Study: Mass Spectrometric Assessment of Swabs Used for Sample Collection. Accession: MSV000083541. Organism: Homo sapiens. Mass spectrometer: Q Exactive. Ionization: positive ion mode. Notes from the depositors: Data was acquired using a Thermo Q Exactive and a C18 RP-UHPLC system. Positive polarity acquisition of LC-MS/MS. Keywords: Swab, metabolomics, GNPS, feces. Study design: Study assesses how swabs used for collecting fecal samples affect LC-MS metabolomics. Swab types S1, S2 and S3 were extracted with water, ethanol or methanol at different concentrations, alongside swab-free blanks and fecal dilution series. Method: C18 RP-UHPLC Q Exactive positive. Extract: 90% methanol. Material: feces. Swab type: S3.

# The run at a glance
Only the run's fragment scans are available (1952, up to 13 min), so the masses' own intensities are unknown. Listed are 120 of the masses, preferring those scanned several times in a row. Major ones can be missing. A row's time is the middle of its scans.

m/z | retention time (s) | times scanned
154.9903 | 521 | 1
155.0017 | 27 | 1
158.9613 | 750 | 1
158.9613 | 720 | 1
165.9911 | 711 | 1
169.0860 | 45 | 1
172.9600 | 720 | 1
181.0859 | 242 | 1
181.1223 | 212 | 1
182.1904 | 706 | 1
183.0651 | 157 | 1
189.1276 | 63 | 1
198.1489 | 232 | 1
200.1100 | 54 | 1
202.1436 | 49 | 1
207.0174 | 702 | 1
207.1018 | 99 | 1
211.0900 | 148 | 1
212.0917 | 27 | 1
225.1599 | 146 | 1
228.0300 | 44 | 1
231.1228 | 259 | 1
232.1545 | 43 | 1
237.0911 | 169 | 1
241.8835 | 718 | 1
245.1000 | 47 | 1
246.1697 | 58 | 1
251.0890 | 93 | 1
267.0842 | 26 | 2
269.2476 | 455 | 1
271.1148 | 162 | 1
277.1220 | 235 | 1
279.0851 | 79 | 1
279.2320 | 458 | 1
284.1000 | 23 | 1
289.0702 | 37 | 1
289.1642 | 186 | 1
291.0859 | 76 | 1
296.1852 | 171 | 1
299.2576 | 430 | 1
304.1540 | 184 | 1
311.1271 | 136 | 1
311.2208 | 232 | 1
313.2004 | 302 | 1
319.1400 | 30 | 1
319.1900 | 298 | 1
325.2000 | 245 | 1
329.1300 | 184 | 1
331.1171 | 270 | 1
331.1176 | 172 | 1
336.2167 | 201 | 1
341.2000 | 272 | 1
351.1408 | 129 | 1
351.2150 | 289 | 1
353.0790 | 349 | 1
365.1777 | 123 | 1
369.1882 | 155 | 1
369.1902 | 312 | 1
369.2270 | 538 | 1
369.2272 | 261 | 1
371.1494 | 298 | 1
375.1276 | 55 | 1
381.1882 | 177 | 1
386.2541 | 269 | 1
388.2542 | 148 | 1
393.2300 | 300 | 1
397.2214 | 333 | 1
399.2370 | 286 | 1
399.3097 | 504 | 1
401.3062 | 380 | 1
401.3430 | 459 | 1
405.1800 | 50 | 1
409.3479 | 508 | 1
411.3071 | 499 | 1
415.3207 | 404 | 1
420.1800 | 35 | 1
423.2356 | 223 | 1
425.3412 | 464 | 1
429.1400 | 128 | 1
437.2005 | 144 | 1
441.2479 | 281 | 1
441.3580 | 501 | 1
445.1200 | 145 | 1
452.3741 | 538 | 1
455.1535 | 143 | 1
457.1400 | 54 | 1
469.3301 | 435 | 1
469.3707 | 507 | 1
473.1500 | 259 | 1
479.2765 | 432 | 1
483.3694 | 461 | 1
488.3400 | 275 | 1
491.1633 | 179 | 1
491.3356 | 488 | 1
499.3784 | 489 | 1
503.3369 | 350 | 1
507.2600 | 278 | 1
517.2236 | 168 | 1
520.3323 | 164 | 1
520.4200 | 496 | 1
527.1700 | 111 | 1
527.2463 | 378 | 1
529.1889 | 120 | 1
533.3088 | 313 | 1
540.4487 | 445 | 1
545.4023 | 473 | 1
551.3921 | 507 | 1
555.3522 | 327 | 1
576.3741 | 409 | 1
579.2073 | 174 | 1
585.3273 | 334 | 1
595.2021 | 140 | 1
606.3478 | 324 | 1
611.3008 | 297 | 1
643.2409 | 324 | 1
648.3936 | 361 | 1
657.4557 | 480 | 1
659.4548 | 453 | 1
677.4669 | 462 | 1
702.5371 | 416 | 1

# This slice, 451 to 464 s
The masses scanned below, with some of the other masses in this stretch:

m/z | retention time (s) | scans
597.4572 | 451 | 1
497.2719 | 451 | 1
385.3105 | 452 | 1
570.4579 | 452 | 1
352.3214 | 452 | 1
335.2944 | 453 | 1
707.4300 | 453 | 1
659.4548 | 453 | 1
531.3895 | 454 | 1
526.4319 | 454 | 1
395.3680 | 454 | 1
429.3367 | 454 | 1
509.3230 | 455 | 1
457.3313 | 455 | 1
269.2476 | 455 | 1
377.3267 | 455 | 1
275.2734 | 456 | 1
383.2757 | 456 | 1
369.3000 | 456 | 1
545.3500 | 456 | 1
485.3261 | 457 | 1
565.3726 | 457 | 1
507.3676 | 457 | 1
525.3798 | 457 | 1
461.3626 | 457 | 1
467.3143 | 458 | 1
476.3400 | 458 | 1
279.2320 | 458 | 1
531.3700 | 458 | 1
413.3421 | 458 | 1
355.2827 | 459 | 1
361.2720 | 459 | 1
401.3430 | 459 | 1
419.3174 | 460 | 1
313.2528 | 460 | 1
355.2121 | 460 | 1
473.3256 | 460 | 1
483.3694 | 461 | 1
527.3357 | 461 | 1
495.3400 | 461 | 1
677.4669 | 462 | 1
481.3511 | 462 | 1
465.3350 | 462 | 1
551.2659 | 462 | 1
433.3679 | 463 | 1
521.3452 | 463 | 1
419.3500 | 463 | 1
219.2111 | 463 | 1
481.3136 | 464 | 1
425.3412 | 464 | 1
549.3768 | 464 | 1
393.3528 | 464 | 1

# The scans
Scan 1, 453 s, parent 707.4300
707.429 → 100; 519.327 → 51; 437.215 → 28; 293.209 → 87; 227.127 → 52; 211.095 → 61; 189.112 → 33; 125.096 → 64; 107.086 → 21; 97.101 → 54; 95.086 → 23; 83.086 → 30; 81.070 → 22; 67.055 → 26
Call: Low-mass fragments fit 107.086 C8H11+, 97.101 C7H13+, 95.086 C7H11+, 83.086 C6H11+, 81.070 C6H9+, 67.055 C5H7+. Formula: undetermined. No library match.

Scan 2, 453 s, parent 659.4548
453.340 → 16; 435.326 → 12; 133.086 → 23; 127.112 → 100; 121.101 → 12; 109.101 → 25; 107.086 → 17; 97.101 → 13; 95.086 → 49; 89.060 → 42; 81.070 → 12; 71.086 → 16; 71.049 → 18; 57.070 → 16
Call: Low-mass fragments fit 127.112 C8H15O+, 109.101 C8H13+, 107.086 C8H11+, 97.101 C7H13+, 95.086 C7H11+, 89.060 C4H9O2+, 81.070 C6H9+, 71.086 C5H11+, 71.049 C4H7O+, 57.070 C4H9+. Formula: undetermined. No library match.

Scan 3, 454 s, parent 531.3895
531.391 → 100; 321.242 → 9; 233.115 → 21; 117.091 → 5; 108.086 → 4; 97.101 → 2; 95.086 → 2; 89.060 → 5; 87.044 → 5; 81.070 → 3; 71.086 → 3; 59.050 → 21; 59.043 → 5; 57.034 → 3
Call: Low-mass fragments fit 117.091 C6H13O2+, 97.101 C7H13+, 95.086 C7H11+, 89.060 C4H9O2+, 87.044 C4H7O2+, 81.070 C6H9+, 71.086 C5H11+, 59.050 C3H7O+, 57.034 C3H5O+. Formula: undetermined. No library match.

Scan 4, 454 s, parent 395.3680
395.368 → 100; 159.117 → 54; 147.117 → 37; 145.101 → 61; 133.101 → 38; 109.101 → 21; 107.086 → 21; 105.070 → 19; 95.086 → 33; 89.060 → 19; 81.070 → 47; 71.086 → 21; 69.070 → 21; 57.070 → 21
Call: C29H47+; most likely C29H50O2 as [M+H-2H2O]+. No structure assigned. Class: Steroids and steroid derivatives.
Annotated peaks:
57.070: C4H9+
69.070: C5H9+
71.086: C5H11+
81.070: C6H9+
95.086: C7H11+
105.070: C8H9+
107.086: C8H11+
109.101: C8H13+
145.101: C11H13+
147.117: C11H15+
159.117: C12H15+
395.368: C29H47+ precursor

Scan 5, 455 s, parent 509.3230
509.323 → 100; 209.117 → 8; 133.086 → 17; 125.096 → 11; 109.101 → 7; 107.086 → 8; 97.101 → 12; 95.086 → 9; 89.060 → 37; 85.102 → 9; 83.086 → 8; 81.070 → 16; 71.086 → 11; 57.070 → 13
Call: Ranked ion formulas (unconfirmed): C25H50O8P+ 0.60; C27H45N2O7+ 0.30. If right, neutral C25H49O8P, [M+H]+. Assuming C25H50O8P+: fragments: 209.117 C12H17O3+, 109.101 C8H13+, 107.086 C8H11+, 97.101 C7H13+, 95.086 C7H11+, 89.060 C4H9O2+, 85.102 C6H13+, 83.086 C6H11+, 81.070 C6H9+, 71.086 C5H11+, 57.070 C4H9+. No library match.

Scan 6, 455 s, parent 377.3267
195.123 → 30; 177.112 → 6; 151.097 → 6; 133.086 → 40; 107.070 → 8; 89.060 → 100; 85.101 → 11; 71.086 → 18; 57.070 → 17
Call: Tentatively 2-[2-[2-(2-tridecoxyethoxy)ethoxy]ethoxy]ethanol, CCCCCCCCCCCCCOCCOCCOCCOCCO or a related isomer (C21H44O5, [M+H]+). Class: Organooxygen compounds.
Annotated peaks:
57.070: C4H9+
71.086: C5H11+
85.101: C6H13+
107.070: C4H11O3+
151.097: C6H15O4+
195.123: C8H19O5+
Structure candidates for C21H44O5 [M+H]+, most likely first:
2-[2-[2-(2-tridecoxyethoxy)ethoxy]ethoxy]ethanol, CCCCCCCCCCCCCOCCOCCOCCOCCO: 35%
something else: 65%

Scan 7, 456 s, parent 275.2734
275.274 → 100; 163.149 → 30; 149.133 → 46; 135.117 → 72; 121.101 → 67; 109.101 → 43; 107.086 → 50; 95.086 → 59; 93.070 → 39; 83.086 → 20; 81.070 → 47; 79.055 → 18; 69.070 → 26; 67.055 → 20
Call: Ion formula C20H35+; adduct and structure open.
Annotated peaks:
67.055: C5H7+
69.070: C5H9+
79.055: C6H7+
81.070: C6H9+
83.086: C6H11+
93.070: C7H9+
95.086: C7H11+
107.086: C8H11+
109.101: C8H13+
135.117: C10H15+
149.133: C11H17+
163.149: C12H19+
275.274: C20H35+ precursor

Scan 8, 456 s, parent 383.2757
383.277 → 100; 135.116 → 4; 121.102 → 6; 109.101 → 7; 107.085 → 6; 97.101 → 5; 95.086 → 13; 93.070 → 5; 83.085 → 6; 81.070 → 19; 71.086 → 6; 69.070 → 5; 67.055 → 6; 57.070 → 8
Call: Low-mass fragments fit 135.116 C10H15+, 109.101 C8H13+, 107.085 C8H11+, 97.101 C7H13+, 95.086 C7H11+, 93.070 C7H9+, 83.085 C6H11+, 81.070 C6H9+, 71.086 C5H11+, 69.070 C5H9+, 67.055 C5H7+, 57.070 C4H9+. Formula: undetermined. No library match.

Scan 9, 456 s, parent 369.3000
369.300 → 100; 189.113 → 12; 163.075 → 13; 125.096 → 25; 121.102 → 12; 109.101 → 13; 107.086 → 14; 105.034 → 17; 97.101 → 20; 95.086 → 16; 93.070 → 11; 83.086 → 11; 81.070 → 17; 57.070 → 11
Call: Best formula C22H40O4 as [M+H]+; not identified further.
Annotated peaks:
57.070: C4H9+
81.070: C6H9+
83.086: C6H11+
93.070: C7H9+
95.086: C7H11+
97.101: C7H13+
105.034: C7H5O+
107.086: C8H11+
109.101: C8H13+
163.075: C10H11O2+
189.113: C9H17O4+
369.300: C22H41O4+ precursor

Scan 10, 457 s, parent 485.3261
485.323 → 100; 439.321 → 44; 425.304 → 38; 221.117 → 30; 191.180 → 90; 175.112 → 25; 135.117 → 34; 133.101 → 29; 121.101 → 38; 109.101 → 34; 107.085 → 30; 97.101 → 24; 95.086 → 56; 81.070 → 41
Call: Losses from the precursor: CH2O2 to 439.321. Low-mass fragments fit 135.117 C10H15+, 109.101 C8H13+, 107.085 C8H11+, 97.101 C7H13+, 95.086 C7H11+, 81.070 C6H9+. Formula: undetermined. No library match. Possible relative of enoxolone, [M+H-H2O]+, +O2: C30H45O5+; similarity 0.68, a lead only.

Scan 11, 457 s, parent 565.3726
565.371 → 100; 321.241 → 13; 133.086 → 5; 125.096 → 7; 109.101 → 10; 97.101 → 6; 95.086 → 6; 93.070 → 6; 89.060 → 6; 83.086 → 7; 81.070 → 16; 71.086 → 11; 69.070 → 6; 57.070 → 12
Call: Low-mass fragments fit 109.101 C8H13+, 97.101 C7H13+, 95.086 C7H11+, 93.070 C7H9+, 89.060 C4H9O2+, 83.086 C6H11+, 81.070 C6H9+, 71.086 C5H11+, 69.070 C5H9+, 57.070 C4H9+. Formula: undetermined. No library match.

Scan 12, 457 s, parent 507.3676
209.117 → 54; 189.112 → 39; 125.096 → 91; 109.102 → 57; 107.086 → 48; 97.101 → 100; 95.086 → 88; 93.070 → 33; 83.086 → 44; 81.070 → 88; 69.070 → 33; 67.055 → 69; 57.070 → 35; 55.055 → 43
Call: Ion formula C30H51O6+; adduct and structure open.
Annotated peaks:
55.055: C4H7+
57.070: C4H9+
67.055: C5H7+
69.070: C5H9+
81.070: C6H9+
83.086: C6H11+
93.070: C7H9+
95.086: C7H11+
97.101: C7H13+
107.086: C8H11+
109.102: C8H13+
189.112: C9H17O4+
209.117: C12H17O3+

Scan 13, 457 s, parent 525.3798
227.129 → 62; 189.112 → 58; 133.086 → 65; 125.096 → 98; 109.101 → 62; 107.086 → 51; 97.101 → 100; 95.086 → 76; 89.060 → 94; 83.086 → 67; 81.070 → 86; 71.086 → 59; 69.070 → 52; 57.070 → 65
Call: Tentative composition C30H53O7+.
Annotated peaks:
57.070: C4H9+
69.070: C5H9+
71.086: C5H11+
81.070: C6H9+
83.086: C6H11+
95.086: C7H11+
97.101: C7H13+
107.086: C8H11+
109.101: C8H13+
189.112: C9H17O4+
227.129: C12H19O4+

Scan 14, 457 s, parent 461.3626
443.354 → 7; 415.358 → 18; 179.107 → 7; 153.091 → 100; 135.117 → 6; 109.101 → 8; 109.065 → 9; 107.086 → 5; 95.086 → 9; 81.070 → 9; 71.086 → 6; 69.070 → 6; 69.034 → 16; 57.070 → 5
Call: Ion formula C29H49O4+; adduct and structure open.
Annotated peaks:
57.070: C4H9+
69.034: C4H5O+
69.070: C5H9+
71.086: C5H11+
81.070: C6H9+
95.086: C7H11+
107.086: C8H11+
109.065: C7H9O+
109.101: C8H13+
135.117: C10H15+
153.091: C9H13O2+
179.107: C11H15O2+
415.358: C28H47O2+
443.354: C29H47O3+

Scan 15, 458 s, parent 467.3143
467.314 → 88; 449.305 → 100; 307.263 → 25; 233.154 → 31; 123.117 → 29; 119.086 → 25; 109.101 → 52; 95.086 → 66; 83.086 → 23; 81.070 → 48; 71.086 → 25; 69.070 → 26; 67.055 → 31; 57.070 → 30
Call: Tentative composition C28H44NaO4+.
Annotated peaks:
57.070: C4H9+
67.055: C5H7+
69.070: C5H9+
71.086: C5H11+
81.070: C6H9+
83.086: C6H11+
95.086: C7H11+
109.101: C8H13+
119.086: C9H11+
123.117: C9H15+
233.154: C15H21O2+
307.263: C20H35O2+
449.305: C28H42NaO3+
467.314: C28H44NaO4+ precursor

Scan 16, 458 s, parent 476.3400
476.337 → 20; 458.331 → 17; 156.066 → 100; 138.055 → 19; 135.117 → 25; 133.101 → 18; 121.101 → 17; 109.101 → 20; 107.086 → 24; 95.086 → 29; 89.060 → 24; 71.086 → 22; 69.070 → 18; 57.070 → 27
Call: Formula only (level 4): C25H49NO5S, [M+H]+.
Annotated peaks:
57.070: C4H9+
69.070: C5H9+
71.086: C5H11+
95.086: C7H11+
107.086: C8H11+
109.101: C8H13+
135.117: C10H15+
138.055: C7H8NO2+
156.066: C7H10NO3+
458.331: C25H48NO4S+
476.337: C25H50NO5S+ precursor

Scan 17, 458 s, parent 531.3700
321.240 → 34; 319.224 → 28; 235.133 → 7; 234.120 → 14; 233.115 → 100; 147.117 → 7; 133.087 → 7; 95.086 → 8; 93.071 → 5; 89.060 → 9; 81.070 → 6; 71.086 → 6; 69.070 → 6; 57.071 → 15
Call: Low-mass fragments fit 147.117 C11H15+, 95.086 C7H11+, 93.071 C7H9+, 89.060 C4H9O2+, 81.070 C6H9+, 71.086 C5H11+, 69.070 C5H9+, 57.071 C4H9+. Formula: undetermined. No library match.

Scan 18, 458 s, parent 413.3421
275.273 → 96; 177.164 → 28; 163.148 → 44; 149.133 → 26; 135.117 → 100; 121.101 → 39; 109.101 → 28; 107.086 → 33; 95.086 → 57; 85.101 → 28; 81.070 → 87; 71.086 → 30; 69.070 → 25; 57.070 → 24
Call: Ion formula C28H45O2+; adduct and structure open.
Annotated peaks:
57.070: C4H9+
69.070: C5H9+
71.086: C5H11+
81.070: C6H9+
85.101: C6H13+
95.086: C7H11+
107.086: C8H11+
109.101: C8H13+
135.117: C10H15+
149.133: C11H17+
163.148: C12H19+
177.164: C13H21+
275.273: C20H35+

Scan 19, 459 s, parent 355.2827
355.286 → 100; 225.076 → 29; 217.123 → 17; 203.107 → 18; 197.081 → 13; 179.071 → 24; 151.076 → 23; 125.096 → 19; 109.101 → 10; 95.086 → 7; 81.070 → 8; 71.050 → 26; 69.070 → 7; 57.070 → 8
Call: Low-mass fragments fit 151.076 C9H11O2+, 109.101 C8H13+, 95.086 C7H11+, 81.070 C6H9+, 71.050 C4H7O+, 69.070 C5H9+, 57.070 C4H9+. Formula: undetermined. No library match.

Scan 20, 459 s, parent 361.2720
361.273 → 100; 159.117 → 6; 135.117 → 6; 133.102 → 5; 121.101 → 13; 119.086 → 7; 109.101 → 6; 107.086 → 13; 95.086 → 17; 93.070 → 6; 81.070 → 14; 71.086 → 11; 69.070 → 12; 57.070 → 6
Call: Low-mass fragments fit 159.117 C12H15+, 135.117 C10H15+, 119.086 C9H11+, 109.101 C8H13+, 107.086 C8H11+, 95.086 C7H11+, 93.070 C7H9+, 81.070 C6H9+, 71.086 C5H11+, 69.070 C5H9+, 57.070 C4H9+. Ranked ion formulas (unconfirmed): C23H37O3+ 0.42. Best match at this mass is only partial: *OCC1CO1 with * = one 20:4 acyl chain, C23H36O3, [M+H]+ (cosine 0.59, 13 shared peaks).

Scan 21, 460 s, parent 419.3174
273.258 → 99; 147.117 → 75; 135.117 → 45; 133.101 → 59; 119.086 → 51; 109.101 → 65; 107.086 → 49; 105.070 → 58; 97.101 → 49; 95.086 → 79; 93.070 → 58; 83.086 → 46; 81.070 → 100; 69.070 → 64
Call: Tentative composition C26H43O4+.
Annotated peaks:
69.070: C5H9+
81.070: C6H9+
83.086: C6H11+
93.070: C7H9+
95.086: C7H11+
97.101: C7H13+
105.070: C8H9+
107.086: C8H11+
109.101: C8H13+
119.086: C9H11+
135.117: C10H15+
147.117: C11H15+
273.258: C20H33+

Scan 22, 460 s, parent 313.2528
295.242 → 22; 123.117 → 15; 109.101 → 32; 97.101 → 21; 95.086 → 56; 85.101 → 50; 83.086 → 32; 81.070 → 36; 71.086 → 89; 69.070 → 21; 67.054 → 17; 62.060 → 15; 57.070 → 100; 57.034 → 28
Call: Ion formula C22H33O+; adduct and structure open.
Annotated peaks:
57.034: C3H5O+
57.070: C4H9+
67.054: C5H7+
69.070: C5H9+
71.086: C5H11+
81.070: C6H9+
83.086: C6H11+
85.101: C6H13+
95.086: C7H11+
97.101: C7H13+
109.101: C8H13+
123.117: C9H15+
295.242: C22H31+

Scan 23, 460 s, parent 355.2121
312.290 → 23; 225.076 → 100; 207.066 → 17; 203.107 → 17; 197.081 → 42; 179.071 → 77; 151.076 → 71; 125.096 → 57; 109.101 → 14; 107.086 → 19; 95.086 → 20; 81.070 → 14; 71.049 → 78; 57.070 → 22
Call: C19H31O6+; most likely C19H30O6 as [M+H]+. No structure assigned.
Annotated peaks:
57.070: C4H9+
71.049: C4H7O+
81.070: C6H9+
95.086: C7H11+
107.086: C8H11+
109.101: C8H13+
151.076: C9H11O2+
179.071: C10H11O3+
197.081: C10H13O4+
225.076: C11H13O5+

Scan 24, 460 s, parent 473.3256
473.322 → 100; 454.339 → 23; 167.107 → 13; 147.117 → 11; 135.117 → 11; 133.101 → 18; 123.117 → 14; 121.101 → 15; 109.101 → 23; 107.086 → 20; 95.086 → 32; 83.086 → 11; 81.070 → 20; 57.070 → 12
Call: Low-mass fragments fit 147.117 C11H15+, 135.117 C10H15+, 123.117 C9H15+, 109.101 C8H13+, 107.086 C8H11+, 95.086 C7H11+, 83.086 C6H11+, 81.070 C6H9+, 57.070 C4H9+. Formula: undetermined. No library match.

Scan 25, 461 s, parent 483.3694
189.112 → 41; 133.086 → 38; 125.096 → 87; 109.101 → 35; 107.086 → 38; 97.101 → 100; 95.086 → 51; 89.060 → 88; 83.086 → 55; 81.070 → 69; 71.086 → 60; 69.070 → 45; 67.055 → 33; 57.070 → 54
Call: Ranked ion formulas (unconfirmed): C28H51O6+ 0.50. If right, neutral C28H50O6, [M+H]+. Assuming C28H51O6+: fragment formulas: 189.112 C9H17O4+, 109.101 C8H13+, 107.086 C8H11+, 97.101 C7H13+, 95.086 C7H11+, 83.086 C6H11+, 81.070 C6H9+, 71.086 C5H11+, 69.070 C5H9+, 67.055 C5H7+, 57.070 C4H9+. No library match.

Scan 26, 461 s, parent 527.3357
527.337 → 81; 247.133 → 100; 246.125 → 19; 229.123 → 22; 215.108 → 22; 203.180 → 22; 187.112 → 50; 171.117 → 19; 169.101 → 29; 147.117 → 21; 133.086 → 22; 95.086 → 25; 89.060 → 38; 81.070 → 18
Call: Tentative composition C32H47O6+.
Annotated peaks:
81.070: C6H9+
95.086: C7H11+
147.117: C11H15+
169.101: C13H13+
171.117: C13H15+
187.112: C13H15O+
203.180: C15H23+
215.108: C14H15O2+
229.123: C15H17O2+
246.125: C15H18O3+•
247.133: C15H19O3+
527.337: C32H47O6+ precursor

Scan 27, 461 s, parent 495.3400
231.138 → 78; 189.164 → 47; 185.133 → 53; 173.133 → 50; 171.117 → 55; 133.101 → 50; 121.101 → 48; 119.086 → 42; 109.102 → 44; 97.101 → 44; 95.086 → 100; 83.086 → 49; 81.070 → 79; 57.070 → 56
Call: Low-mass fragments fit 173.133 C13H17+, 171.117 C13H15+, 119.086 C9H11+, 109.102 C8H13+, 97.101 C7H13+, 95.086 C7H11+, 83.086 C6H11+, 81.070 C6H9+, 57.070 C4H9+. Formula: undetermined. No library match.

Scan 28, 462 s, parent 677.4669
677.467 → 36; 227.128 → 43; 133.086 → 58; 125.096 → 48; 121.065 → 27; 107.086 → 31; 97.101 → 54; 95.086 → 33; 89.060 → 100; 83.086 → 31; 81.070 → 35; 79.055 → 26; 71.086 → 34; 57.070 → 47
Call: Low-mass fragments fit 121.065 C8H9O+, 107.086 C8H11+, 97.101 C7H13+, 95.086 C7H11+, 89.060 C4H9O2+, 83.086 C6H11+, 81.070 C6H9+, 79.055 C6H7+, 71.086 C5H11+, 57.070 C4H9+. Formula: undetermined. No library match.

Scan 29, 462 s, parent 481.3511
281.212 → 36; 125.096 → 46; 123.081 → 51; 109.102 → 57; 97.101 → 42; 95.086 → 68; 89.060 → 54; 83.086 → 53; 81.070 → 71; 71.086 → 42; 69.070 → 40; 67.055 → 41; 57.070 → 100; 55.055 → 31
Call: Tentative composition C28H49O6+. This spectrum alone may not be enough to confirm it.
Annotated peaks:
55.055: C4H7+
57.070: C4H9+
67.055: C5H7+
69.070: C5H9+
71.086: C5H11+
81.070: C6H9+
83.086: C6H11+
95.086: C7H11+
97.101: C7H13+
109.102: C8H13+
123.081: C8H11O+
281.212: C17H29O3+

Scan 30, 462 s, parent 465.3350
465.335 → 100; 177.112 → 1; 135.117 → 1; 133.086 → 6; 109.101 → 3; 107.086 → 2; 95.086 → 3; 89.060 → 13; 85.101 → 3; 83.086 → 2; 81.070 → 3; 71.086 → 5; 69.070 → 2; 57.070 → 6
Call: Low-mass fragments fit 135.117 C10H15+, 109.101 C8H13+, 107.086 C8H11+, 95.086 C7H11+, 89.060 C4H9O2+, 85.101 C6H13+, 83.086 C6H11+, 81.070 C6H9+, 71.086 C5H11+, 69.070 C5H9+, 57.070 C4H9+. Formula: undetermined. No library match.

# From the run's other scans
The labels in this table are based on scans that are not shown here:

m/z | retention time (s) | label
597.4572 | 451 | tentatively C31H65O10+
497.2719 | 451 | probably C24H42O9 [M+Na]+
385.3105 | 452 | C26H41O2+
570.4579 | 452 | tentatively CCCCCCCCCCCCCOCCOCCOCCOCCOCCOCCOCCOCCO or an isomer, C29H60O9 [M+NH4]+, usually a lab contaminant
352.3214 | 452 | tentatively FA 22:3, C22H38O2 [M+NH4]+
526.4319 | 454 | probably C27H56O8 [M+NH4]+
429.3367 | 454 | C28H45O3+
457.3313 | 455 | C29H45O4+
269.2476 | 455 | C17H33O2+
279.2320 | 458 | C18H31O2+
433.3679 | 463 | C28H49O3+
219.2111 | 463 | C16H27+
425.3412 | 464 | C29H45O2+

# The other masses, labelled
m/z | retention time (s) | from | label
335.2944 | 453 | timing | probably [M+H]+ of the molecule that gives 352.3214 (tentatively FA 22:3)
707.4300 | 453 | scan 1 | no label
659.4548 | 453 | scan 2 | no label
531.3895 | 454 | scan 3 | no label
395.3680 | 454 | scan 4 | probably C29H50O2 [M+H-2H2O]+
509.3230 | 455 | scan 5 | no label
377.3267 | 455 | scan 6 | tentatively 2-[2-[2-(2-tridecoxyethoxy)ethoxy]ethoxy]ethanol or an isomer, C21H44O5 [M+H]+, usually a lab contaminant
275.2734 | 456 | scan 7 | C20H35+
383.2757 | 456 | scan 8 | no label
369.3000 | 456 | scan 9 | probably C22H40O4 [M+H]+
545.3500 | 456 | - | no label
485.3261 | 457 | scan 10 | no label
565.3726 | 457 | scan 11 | no label
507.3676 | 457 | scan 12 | C30H51O6+
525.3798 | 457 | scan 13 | tentatively C30H53O7+
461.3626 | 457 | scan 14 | C29H49O4+
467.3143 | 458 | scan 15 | tentatively C28H44NaO4+
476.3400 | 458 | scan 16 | probably C25H49NO5S [M+H]+
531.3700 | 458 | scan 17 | no label
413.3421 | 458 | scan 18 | C28H45O2+
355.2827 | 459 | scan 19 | no label
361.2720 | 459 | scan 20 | no label
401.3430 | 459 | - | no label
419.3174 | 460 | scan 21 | tentatively C26H43O4+
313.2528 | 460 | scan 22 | C22H33O+
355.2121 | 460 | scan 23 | probably C19H30O6 [M+H]+
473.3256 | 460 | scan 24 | no label
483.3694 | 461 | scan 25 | no label
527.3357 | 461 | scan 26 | tentatively C32H47O6+
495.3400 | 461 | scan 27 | no label
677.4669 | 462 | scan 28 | no label
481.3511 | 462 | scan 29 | tentatively C28H49O6+
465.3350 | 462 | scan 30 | no label
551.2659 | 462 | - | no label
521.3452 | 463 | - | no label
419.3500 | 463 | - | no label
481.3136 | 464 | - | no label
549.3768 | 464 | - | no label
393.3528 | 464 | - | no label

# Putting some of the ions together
- At 452 s, 2 masses probably come from one molecule, tentatively FA 22:3 (C22H38O2): 352.3214 [M+NH4]+ and 335.2944 [M+H]+.